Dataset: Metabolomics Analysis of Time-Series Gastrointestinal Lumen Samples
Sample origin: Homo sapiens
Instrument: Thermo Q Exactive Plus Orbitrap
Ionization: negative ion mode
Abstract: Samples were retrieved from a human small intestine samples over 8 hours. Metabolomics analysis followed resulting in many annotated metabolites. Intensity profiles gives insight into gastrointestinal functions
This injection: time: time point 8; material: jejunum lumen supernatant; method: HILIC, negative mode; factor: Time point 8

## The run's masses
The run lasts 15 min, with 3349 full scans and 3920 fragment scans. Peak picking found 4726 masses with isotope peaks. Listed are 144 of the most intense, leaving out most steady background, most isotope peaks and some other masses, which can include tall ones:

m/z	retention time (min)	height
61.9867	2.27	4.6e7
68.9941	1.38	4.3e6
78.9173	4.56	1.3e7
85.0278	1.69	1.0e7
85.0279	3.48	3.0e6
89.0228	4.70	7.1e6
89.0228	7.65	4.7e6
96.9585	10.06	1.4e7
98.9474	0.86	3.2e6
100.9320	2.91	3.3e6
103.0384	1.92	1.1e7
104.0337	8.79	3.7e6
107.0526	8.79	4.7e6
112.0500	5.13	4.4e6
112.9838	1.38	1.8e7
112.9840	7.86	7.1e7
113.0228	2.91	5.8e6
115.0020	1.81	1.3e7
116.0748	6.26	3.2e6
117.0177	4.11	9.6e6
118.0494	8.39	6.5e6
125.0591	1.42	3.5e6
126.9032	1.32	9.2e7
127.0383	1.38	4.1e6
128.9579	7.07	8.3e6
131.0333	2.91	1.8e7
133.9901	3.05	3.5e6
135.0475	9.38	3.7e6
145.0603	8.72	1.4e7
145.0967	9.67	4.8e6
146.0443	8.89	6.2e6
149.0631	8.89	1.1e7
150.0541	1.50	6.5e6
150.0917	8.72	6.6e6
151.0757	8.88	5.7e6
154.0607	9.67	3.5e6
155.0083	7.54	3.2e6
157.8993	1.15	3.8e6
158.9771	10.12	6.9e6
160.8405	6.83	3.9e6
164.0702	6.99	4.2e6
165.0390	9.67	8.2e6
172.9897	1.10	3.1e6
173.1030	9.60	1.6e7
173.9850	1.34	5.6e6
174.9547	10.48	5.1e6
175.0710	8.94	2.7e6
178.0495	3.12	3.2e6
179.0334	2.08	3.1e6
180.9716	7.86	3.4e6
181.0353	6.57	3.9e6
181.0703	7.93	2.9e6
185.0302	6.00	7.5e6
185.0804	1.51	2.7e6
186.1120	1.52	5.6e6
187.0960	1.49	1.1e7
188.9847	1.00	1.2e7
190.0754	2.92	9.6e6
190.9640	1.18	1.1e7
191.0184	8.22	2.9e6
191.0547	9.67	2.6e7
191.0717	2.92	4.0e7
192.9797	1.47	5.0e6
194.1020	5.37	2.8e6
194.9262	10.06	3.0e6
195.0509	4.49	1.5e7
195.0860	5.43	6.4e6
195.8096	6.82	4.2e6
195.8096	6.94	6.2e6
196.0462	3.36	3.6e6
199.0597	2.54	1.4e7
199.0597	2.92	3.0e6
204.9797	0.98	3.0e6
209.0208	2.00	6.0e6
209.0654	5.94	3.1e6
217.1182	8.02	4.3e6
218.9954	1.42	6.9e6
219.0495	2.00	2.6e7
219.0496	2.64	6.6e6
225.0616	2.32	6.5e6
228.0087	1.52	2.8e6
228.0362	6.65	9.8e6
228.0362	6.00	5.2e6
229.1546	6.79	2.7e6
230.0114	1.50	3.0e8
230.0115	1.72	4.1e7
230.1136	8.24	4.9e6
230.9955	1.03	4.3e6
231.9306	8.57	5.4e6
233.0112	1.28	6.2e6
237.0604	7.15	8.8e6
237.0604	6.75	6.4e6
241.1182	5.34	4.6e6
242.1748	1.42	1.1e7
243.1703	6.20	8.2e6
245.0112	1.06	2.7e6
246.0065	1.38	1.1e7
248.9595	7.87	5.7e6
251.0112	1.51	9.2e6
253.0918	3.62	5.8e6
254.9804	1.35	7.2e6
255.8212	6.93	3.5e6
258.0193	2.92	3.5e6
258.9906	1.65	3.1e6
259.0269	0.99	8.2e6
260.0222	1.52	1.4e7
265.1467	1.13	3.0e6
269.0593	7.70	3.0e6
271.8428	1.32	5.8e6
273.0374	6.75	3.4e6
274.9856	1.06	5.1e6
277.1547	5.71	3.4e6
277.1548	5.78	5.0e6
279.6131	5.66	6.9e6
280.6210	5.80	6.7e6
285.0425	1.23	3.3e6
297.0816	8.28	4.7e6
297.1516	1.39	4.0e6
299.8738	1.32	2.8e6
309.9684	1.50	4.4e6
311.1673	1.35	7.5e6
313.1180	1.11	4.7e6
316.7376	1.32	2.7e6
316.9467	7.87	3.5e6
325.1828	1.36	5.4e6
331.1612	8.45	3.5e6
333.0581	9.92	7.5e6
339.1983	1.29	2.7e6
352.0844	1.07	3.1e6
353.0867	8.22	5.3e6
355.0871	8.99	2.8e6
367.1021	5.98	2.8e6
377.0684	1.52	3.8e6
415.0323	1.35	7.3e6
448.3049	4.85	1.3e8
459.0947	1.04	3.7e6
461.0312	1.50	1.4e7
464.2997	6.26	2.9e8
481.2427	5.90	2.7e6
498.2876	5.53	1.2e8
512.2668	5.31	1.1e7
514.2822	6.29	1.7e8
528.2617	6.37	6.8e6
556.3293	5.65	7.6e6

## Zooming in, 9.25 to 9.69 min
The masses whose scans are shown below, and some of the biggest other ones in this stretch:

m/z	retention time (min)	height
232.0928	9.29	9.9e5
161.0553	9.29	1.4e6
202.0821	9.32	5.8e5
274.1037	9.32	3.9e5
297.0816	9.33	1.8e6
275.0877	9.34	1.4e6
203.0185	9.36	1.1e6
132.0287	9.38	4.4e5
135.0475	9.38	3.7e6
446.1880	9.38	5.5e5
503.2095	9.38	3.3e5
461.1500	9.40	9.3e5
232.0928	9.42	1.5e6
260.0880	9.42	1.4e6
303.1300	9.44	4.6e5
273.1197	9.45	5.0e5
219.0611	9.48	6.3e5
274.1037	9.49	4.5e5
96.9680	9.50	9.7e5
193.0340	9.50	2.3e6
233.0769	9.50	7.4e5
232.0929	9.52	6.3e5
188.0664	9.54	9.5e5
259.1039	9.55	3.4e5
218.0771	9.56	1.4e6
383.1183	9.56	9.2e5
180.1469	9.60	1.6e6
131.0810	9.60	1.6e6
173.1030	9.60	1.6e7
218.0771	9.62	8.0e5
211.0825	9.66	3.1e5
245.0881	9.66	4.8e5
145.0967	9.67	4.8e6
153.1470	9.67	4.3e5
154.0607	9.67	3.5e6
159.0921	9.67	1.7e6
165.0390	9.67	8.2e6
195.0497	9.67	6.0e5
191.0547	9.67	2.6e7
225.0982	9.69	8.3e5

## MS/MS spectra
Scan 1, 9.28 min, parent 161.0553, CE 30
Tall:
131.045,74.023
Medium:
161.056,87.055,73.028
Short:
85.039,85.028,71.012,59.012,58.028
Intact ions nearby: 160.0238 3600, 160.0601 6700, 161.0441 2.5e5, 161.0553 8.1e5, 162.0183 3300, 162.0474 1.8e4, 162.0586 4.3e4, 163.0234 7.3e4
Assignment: C5H10N2O4, seen as [M-H]-. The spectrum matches Serylglycine, NC(CO)C(=O)NCC(=O)O (MSI level 2).
Fragment ions: 58.028 C2H4NO- (C3H5NO3 lost); 74.023 C2H4NO2- glycinate; 85.039 C3H5N2O- (C2H4O3 lost); 87.055 C3H7N2O- (C2H2O3 lost); 131.045 C4H7N2O3- (CH2O lost); 161.056 C5H9N2O4- (precursor)

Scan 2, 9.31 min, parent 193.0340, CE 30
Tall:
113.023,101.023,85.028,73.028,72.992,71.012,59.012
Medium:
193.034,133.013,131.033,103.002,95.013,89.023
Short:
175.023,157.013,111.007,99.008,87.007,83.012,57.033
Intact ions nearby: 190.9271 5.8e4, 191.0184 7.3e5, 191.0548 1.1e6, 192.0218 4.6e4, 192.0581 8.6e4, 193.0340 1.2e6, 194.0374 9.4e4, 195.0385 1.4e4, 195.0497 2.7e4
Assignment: Composition C6H9O7-; not identified further.
Fragment ions: 57.033 C3H5O- (C3H4O6 lost); 59.012 C2H3O2- (C4H6O5 lost); 71.012 C3H3O2- (C3H6O5 lost); 72.992 C2HO3- (C4H8O4 lost); 73.028 C3H5O2- (C3H4O5 lost); 83.012 C4H3O2- (C2H6O5 lost); 85.028 C4H5O2- (C2H4O5 lost); 89.023 C3H5O3- (C3H4O4 lost); 95.013 C5H3O2-; 101.023 C4H5O3- (C2H4O4 lost); 103.002 C3H3O4- (C3H6O3 lost); 113.023 C5H5O3- (CH4O4 lost); 131.033 C5H7O4- (CH2O3 lost); 133.013 C4H5O5- (C2H4O2 lost); 157.013 C6H5O5- (2 H2O lost); 193.034 C6H9O7- (precursor)

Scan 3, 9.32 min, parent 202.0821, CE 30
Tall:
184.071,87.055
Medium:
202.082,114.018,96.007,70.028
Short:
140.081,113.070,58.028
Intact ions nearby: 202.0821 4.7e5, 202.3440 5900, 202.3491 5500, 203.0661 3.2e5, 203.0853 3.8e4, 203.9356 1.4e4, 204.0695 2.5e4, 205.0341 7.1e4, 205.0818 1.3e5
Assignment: Composition C7H12N3O4-; not identified further.
Fragment ions: 70.028 C3H4NO- (C4H8N2O3 lost); 87.055 C3H7N2O- (C4H5NO3 lost); 96.007 C4H2NO2- (C3H10N2O2 lost); 114.018 C4H4NO3- (C3H8N2O lost); 140.081 C6H10N3O- (CH2O3 lost); 184.071 C7H10N3O3- (H2O lost); 202.082 C7H12N3O4- (precursor)

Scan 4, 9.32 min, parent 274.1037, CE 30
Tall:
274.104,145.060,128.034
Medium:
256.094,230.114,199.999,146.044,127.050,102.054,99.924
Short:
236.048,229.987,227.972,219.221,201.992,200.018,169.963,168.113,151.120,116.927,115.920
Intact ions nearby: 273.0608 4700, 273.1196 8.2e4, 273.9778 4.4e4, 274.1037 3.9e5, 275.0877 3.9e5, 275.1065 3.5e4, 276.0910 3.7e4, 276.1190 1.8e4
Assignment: Composition C10H16N3O6-; not identified further.
Fragment ions: 102.054 C4H8NO2- (C6H8N2O4 lost); 127.050 C5H7N2O2- (C5H9NO4 lost); 128.034 C5H6NO3- (C5H10N2O3 lost); 145.060 C5H9N2O3- (C5H7NO3 lost); 146.044 C5H8NO4- (C5H8N2O2 lost); 168.113 C8H14N3O- (C2H2O5 lost); 230.114 C9H16N3O4- (CO2 lost); 256.094 C10H14N3O5- (H2O lost); 274.104 C10H16N3O6- (precursor)

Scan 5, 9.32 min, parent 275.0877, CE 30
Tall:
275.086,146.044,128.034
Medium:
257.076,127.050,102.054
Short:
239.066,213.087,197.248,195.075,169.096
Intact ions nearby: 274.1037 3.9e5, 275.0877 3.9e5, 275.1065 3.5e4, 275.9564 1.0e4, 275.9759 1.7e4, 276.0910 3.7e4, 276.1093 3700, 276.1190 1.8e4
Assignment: Composition C10H15N2O7-; not identified further. Class: Carboxylic acids and derivatives.
Fragment ions: 102.054 C4H8NO2- (C6H7NO5 lost); 127.050 C5H7N2O2- (C5H8O5 lost); 128.034 C5H6NO3- (C5H9NO4 lost); 146.044 C5H8NO4- (C5H7NO3 lost); 213.087 C9H13N2O4- (CH2O3 lost); 239.066 C10H11N2O5- (2 H2O lost); 257.076 C10H13N2O6- (H2O lost); 275.086 C10H15N2O7- (precursor)

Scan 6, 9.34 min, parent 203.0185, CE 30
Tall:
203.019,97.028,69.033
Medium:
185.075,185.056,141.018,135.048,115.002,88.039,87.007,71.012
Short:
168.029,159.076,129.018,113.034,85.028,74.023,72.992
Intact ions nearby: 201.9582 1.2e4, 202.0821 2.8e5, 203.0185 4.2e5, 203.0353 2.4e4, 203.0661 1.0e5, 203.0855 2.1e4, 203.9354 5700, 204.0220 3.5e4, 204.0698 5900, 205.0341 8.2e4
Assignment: C7H7O7-; most likely C7H8O7 as [M-H]-. No structure assigned.
Fragment ions: 69.033 C4H5O- (C3H2O6 lost); 71.012 C3H3O2- (C4H4O5 lost); 72.992 C2HO3- (C5H6O4 lost); 85.028 C4H5O2- (C3H2O5 lost); 87.007 C3H3O3- (C4H4O4 lost); 97.028 C5H5O2- (C2H2O5 lost); 115.002 C4H3O4- (C3H4O3 lost); 129.018 C5H5O4- (C2H2O3 lost); 141.018 C6H5O4- (CH2O3 lost); 203.019 C7H7O7- (precursor)
Ranked candidates for C7H8O7 [M-H]-: O=C(O)CC(O)C1OC(=O)C(O)=C1O 24%; Daucic acid, O=C(O)C1=CC(O)C(O)C(C(=O)O)O1 12%; none of these 64%

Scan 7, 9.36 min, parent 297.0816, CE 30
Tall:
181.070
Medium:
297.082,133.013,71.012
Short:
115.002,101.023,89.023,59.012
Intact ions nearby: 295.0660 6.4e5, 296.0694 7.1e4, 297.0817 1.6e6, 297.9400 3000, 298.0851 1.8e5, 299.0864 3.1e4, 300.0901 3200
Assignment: C10H17O10-; most likely C10H18O10 as [M-H]-. No structure assigned.
Fragment ions: 71.012 C3H3O2-; 101.023 C4H5O3- (C6H12O7 lost); 115.002 C4H3O4- (C6H14O6 lost); 133.013 C4H5O5- (C6H12O5 lost); 181.070 C6H13O6- (C4H4O4 lost); 297.082 C10H17O10- (precursor)
Ranked candidates for C10H18O10 [M-H]-: O=C(O)CC(OCC(O)C(O)C(O)C(O)CO)C(=O)O 25%; O=C(O)CC(O)C(=O)OCC(O)C(O)C(O)C(O)CO 22%; O=C(CC(O)C(=O)O)OCC(O)C(O)C(O)C(O)CO 11%; none of these 42%

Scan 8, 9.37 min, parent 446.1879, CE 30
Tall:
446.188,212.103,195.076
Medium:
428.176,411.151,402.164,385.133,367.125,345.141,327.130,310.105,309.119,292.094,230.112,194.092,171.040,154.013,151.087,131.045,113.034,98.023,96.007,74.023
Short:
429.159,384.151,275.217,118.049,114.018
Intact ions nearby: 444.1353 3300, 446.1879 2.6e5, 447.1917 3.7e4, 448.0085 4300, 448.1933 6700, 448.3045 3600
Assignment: C17H28N5O9-; most likely C17H29N5O9 as [M-H]-. No structure assigned.
Fragment ions: 74.023 C2H4NO2-; 96.007 C4H2NO2-; 98.023 C4H4NO2-; 113.034 C4H5N2O2-; 114.018 C4H4NO3-; 118.049 C4H8NO3-; 131.045 C4H7N2O3-; 151.087 C8H11N2O-; 154.013 C6H4NO4-; 171.040 C6H7N2O4-; 194.092 C9H12N3O2-; 195.076 C9H11N2O3-; 212.103 C9H14N3O3-; 230.112 C9H16N3O4-; 309.119 C13H17N4O5- (C4H11NO4 lost); 367.125 C15H19N4O7-; 384.151 C15H22N5O7- (C2H6O2 lost); 385.133 C15H21N4O8- (C2H7NO lost); 411.151 C17H23N4O8- (H2O + NH3 lost); 428.176 C17H26N5O8- (H2O lost); 429.159 C17H25N4O9- (NH3 lost); 446.188 C17H28N5O9- (precursor)

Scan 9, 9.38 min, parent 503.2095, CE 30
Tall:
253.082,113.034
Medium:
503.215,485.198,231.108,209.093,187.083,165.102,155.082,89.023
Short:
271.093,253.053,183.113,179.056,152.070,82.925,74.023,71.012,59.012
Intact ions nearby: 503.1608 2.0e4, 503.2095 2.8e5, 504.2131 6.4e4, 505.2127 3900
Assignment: Mass differences fit H2O to 485.198. Fragments with one fitting formula: 89.023 C3H5O3-, 71.012 C3H3O2-. No formula scored well. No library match.

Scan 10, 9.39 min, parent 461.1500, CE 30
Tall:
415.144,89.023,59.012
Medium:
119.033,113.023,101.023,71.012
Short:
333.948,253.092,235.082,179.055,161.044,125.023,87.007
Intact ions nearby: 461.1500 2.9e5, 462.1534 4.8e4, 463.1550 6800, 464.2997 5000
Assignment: Composition C16H29O15-; not identified further.
Fragment ions: 59.012 C2H3O2-; 71.012 C3H3O2-; 89.023 C3H5O3-; 101.023 C4H5O3-; 113.023 C5H5O3-; 119.033 C4H7O4-; 125.023 C6H5O3-; 179.055 C6H11O6-; 253.092 C9H17O8-; 415.144 C15H27O13- (CH2O2 lost)

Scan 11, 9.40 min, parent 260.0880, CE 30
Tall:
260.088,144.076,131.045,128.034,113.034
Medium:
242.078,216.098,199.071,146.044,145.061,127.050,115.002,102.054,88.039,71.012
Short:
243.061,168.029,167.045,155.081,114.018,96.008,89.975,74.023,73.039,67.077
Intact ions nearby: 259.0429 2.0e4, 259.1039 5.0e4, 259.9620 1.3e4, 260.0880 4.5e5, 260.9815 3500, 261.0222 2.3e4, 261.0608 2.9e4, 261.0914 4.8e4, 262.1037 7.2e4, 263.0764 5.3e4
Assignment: C9H14N3O6-; most likely C9H15N3O6 as [M-H]-. No structure assigned.
Fragment ions: 71.012 C3H3O2- (C6H11N3O4 lost); 73.039 C2H5N2O- (C7H9NO5 lost); 88.039 C3H6NO2- (C6H8N2O4 lost); 96.008 C4H2NO2- (C5H12N2O4 lost); 102.054 C4H8NO2- (C5H6N2O4 lost); 113.034 C4H5N2O2- (C5H9NO4 lost); 114.018 C4H4NO3- (C5H10N2O3 lost); 115.002 C4H3O4- (C5H11N3O2 lost); 127.050 C5H7N2O2- (C4H7NO4 lost); 128.034 C5H6NO3- (C4H8N2O3 lost); 131.045 C4H7N2O3- (C5H7NO3 lost); 144.076 C5H10N3O2- (C4H4O4 lost); 145.061 C5H9N2O3- (C4H5NO3 lost); 146.044 C5H8NO4- (C4H6N2O2 lost); 167.045 C7H7N2O3- (C2H7NO3 lost); 168.029 C7H6NO4- (C2H8N2O2 lost); 199.071 C8H11N2O4- (CH3NO2 lost); 216.098 C8H14N3O4- (CO2 lost); 242.078 C9H12N3O5- (H2O lost); 243.061 C9H11N2O6- (NH3 lost); 260.088 C9H14N3O6- (precursor)
Ranked candidates for C9H15N3O6 [M-H]-: Gly-Gly-Glu, NCC(=O)NCC(=O)NC(CCC(=O)O)C(=O)O 6%; Asn-Glu, NC(=O)CC(N)C(=O)NC(CCC(=O)O)C(=O)O 4%; none of these 90%

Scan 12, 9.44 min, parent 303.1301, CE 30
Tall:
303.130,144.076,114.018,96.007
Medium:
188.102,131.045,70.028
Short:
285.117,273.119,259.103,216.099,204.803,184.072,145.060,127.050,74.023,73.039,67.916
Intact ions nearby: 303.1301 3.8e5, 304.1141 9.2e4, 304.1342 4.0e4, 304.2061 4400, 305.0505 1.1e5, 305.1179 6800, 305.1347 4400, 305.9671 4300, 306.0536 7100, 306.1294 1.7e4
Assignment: C11H19N4O6-; most likely C11H20N4O6 as [M-H]-. No structure assigned.
Fragment ions: 70.028 C3H4NO-; 74.023 C2H4NO2-; 96.007 C4H2NO2-; 114.018 C4H4NO3- (C7H15N3O3 lost); 131.045 C4H7N2O3- (C7H12N2O3 lost); 144.076 C5H10N3O2- (C6H9NO4 lost); 184.072 C7H10N3O3- (C4H9NO3 lost); 188.102 C7H14N3O3- (C4H5NO3 lost); 259.103 C9H15N4O5- (C2H4O lost); 273.119 C10H17N4O5- (CH2O lost); 285.117 C11H17N4O5- (H2O lost); 303.130 C11H19N4O6- (precursor)
Ranked candidates for C11H20N4O6 [M-H]-: Thr-Ala-Asn, CC(NC(=O)C(N)C(C)O)C(=O)NC(CC(N)=O)C(=O)O 17%; Ala-Thr-Asn, CC(N)C(=O)NC(C(=O)NC(CC(N)=O)C(=O)O)C(C)O 8%; none of these 75%

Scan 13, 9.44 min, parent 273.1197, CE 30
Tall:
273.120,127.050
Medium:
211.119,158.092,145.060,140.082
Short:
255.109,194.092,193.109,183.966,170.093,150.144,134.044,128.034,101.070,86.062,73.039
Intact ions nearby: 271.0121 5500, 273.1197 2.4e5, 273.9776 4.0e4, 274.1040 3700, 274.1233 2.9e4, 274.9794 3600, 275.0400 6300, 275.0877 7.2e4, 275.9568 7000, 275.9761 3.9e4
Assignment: Composition C10H17N4O5-; not identified further.
Fragment ions: 101.070 C4H9N2O- (C6H8N2O4 lost); 127.050 C5H7N2O2- (C5H10N2O3 lost); 128.034 C5H6NO3- (C5H11N3O2 lost); 140.082 C6H10N3O- (C4H7NO4 lost); 145.060 C5H9N2O3- (C5H8N2O2 lost); 158.092 C6H12N3O2- (C4H5NO3 lost); 194.092 C9H12N3O2- (CH5NO3 lost); 211.119 C9H15N4O2- (CH2O3 lost); 255.109 C10H15N4O4- (H2O lost); 273.120 C10H17N4O5- (precursor)

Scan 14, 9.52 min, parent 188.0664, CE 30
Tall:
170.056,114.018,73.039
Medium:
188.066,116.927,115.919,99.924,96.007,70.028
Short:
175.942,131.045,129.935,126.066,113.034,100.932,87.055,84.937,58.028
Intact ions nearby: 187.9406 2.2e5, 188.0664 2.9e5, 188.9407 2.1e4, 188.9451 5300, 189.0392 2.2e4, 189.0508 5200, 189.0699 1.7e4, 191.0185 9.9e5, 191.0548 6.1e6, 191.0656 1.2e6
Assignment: Composition C6H10N3O4-; not identified further. Class: Carboxylic acids and derivatives. May be an in-source fragment.
Fragment ions: 70.028 C3H4NO- (C3H6N2O3 lost); 73.039 C2H5N2O- (C4H5NO3 lost); 96.007 C4H2NO2- (C2H8N2O2 lost); 114.018 C4H4NO3- (C2H6N2O lost); 131.045 C4H7N2O3- (C2H3NO lost); 170.056 C6H8N3O3- (H2O lost); 188.066 C6H10N3O4- (precursor)

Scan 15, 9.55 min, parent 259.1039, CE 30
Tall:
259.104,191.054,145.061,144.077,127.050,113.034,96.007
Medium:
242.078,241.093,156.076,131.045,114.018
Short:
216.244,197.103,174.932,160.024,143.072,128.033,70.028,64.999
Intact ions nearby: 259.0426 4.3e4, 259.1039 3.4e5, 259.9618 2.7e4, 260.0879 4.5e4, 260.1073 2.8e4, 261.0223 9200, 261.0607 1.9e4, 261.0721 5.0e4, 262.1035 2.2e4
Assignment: C9H15N4O5-; most likely C9H16N4O5 as [M-H]-. No structure assigned. Class: Carboxylic acids and derivatives.
Fragment ions: 70.028 C3H4NO- (C6H11N3O4 lost); 96.007 C4H2NO2- (C5H13N3O3 lost); 113.034 C4H5N2O2- (C5H10N2O3 lost); 114.018 C4H4NO3- (C5H11N3O2 lost); 127.050 C5H7N2O2- (C4H8N2O3 lost); 128.033 C5H6NO3- (C4H9N3O2 lost); 131.045 C4H7N2O3- (C5H8N2O2 lost); 144.077 C5H10N3O2- (C4H5NO3 lost); 145.061 C5H9N2O3- (C4H6N2O2 lost); 156.076 C6H10N3O2- (C3H5NO3 lost); 160.024 C5H6NO5- (C4H9N3 lost); 191.054 C8H7N4O2-; 197.103 C8H13N4O2- (CH2O3 lost); 241.093 C9H13N4O4- (H2O lost); 242.078 C9H12N3O5- (NH3 lost); 259.104 C9H15N4O5- (precursor)
Ranked candidates for C9H16N4O5 [M-H]-: Asn-Gln, NC(=O)CCC(NC(=O)C(N)CC(N)=O)C(=O)O 7%; Glutaminyl-asparagine, NC(=O)CCC(N)C(=O)NC(CC(N)=O)C(=O)O 5%; none of these 88%

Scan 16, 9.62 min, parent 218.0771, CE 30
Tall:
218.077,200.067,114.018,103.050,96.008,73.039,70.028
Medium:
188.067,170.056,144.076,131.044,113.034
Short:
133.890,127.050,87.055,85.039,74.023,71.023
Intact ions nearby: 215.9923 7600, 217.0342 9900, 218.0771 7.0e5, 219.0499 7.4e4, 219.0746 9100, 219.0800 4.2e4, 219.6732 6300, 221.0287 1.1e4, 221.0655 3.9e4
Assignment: Composition C7H12N3O5-; not identified further. Class: Carboxylic acids and derivatives.
Fragment ions: 70.028 C3H4NO- (C4H8N2O4 lost); 71.023 C2H3N2O- (C5H9NO4 lost); 73.039 C2H5N2O- (C5H7NO4 lost); 96.008 C4H2NO2- (C3H10N2O3 lost); 103.050 C3H7N2O2- (C4H5NO3 lost); 113.034 C4H5N2O2- (C3H7NO3 lost); 114.018 C4H4NO3- (C3H8N2O2 lost); 131.044 C4H7N2O3- (C3H5NO2 lost); 144.076 C5H10N3O2- (C2H2O3 lost); 170.056 C6H8N3O3- (CH4O2 lost); 188.067 C6H10N3O4- (CH2O lost); 200.067 C7H10N3O4- (H2O lost); 218.077 C7H12N3O5- (precursor)

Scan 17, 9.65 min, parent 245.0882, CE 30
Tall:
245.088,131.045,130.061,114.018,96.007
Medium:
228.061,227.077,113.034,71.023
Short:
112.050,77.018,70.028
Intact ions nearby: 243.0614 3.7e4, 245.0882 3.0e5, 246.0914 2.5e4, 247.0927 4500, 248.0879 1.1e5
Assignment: Composition C8H13N4O5-; not identified further. Class: Carboxylic acids and derivatives.
Fragment ions: 70.028 C3H4NO- (C5H9N3O4 lost); 71.023 C2H3N2O- (C6H10N2O4 lost); 96.007 C4H2NO2- (C4H11N3O3 lost); 112.050 C4H6N3O- (C4H7NO4 lost); 113.034 C4H5N2O2- (C4H8N2O3 lost); 114.018 C4H4NO3- (C4H9N3O2 lost); 130.061 C4H8N3O2- (C4H5NO3 lost); 131.045 C4H7N2O3- (C4H6N2O2 lost); 227.077 C8H11N4O4- (H2O lost); 228.061 C8H10N3O5- (NH3 lost); 245.088 C8H13N4O5- (precursor)

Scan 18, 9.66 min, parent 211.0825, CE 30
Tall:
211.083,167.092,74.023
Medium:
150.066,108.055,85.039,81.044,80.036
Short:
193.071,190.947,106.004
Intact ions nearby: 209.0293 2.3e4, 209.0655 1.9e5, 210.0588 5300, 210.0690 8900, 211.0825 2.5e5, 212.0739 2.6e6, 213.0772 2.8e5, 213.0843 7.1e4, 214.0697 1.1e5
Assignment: Composition C8H11N4O3-; not identified further. Class: Carboxylic acids and derivatives.
Fragment ions: 74.023 C2H4NO2- (C6H7N3O lost); 81.044 C4H5N2- (C4H6N2O3 lost); 85.039 C3H5N2O- (C5H6N2O2 lost); 108.055 C5H6N3- (C3H5NO3 lost); 150.066 C7H8N3O- (CH3NO2 lost); 167.092 C7H11N4O- (CO2 lost); 211.083 C8H11N4O3- (precursor)

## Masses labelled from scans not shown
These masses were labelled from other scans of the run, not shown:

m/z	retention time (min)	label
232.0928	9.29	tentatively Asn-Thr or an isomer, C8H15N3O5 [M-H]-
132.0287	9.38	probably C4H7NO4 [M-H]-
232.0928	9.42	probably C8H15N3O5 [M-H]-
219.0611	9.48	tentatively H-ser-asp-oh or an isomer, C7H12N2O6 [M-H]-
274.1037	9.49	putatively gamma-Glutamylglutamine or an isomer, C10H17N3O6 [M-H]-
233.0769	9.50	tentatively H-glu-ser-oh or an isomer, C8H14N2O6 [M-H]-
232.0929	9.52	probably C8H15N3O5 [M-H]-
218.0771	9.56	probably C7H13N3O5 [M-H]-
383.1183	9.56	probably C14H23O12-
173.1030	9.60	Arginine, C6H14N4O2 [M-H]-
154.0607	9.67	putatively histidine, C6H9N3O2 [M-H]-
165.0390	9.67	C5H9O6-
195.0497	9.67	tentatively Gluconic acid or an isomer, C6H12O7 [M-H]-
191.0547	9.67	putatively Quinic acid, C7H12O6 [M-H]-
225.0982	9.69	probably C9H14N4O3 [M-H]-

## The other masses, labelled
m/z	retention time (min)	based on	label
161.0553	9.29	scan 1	putatively Serylglycine, C5H10N2O4 [M-H]-
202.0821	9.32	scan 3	C7H12N3O4-
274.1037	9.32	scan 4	C10H16N3O6-
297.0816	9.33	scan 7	probably C10H18O10 [M-H]-
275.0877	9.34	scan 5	C10H15N2O7-
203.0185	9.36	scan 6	probably C7H8O7 [M-H]-
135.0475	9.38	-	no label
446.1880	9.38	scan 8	probably C17H29N5O9 [M-H]-
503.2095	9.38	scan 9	no label
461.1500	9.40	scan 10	C16H29O15-
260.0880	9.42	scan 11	probably C9H15N3O6 [M-H]-
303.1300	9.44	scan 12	probably C11H20N4O6 [M-H]-
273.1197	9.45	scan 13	C10H17N4O5-
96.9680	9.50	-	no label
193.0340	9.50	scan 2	C6H9O7-
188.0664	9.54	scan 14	C6H10N3O4-
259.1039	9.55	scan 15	probably C9H16N4O5 [M-H]-
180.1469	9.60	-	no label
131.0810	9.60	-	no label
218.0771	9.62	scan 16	C7H12N3O5-
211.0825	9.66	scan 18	C8H11N4O3-
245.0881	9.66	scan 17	C8H13N4O5-
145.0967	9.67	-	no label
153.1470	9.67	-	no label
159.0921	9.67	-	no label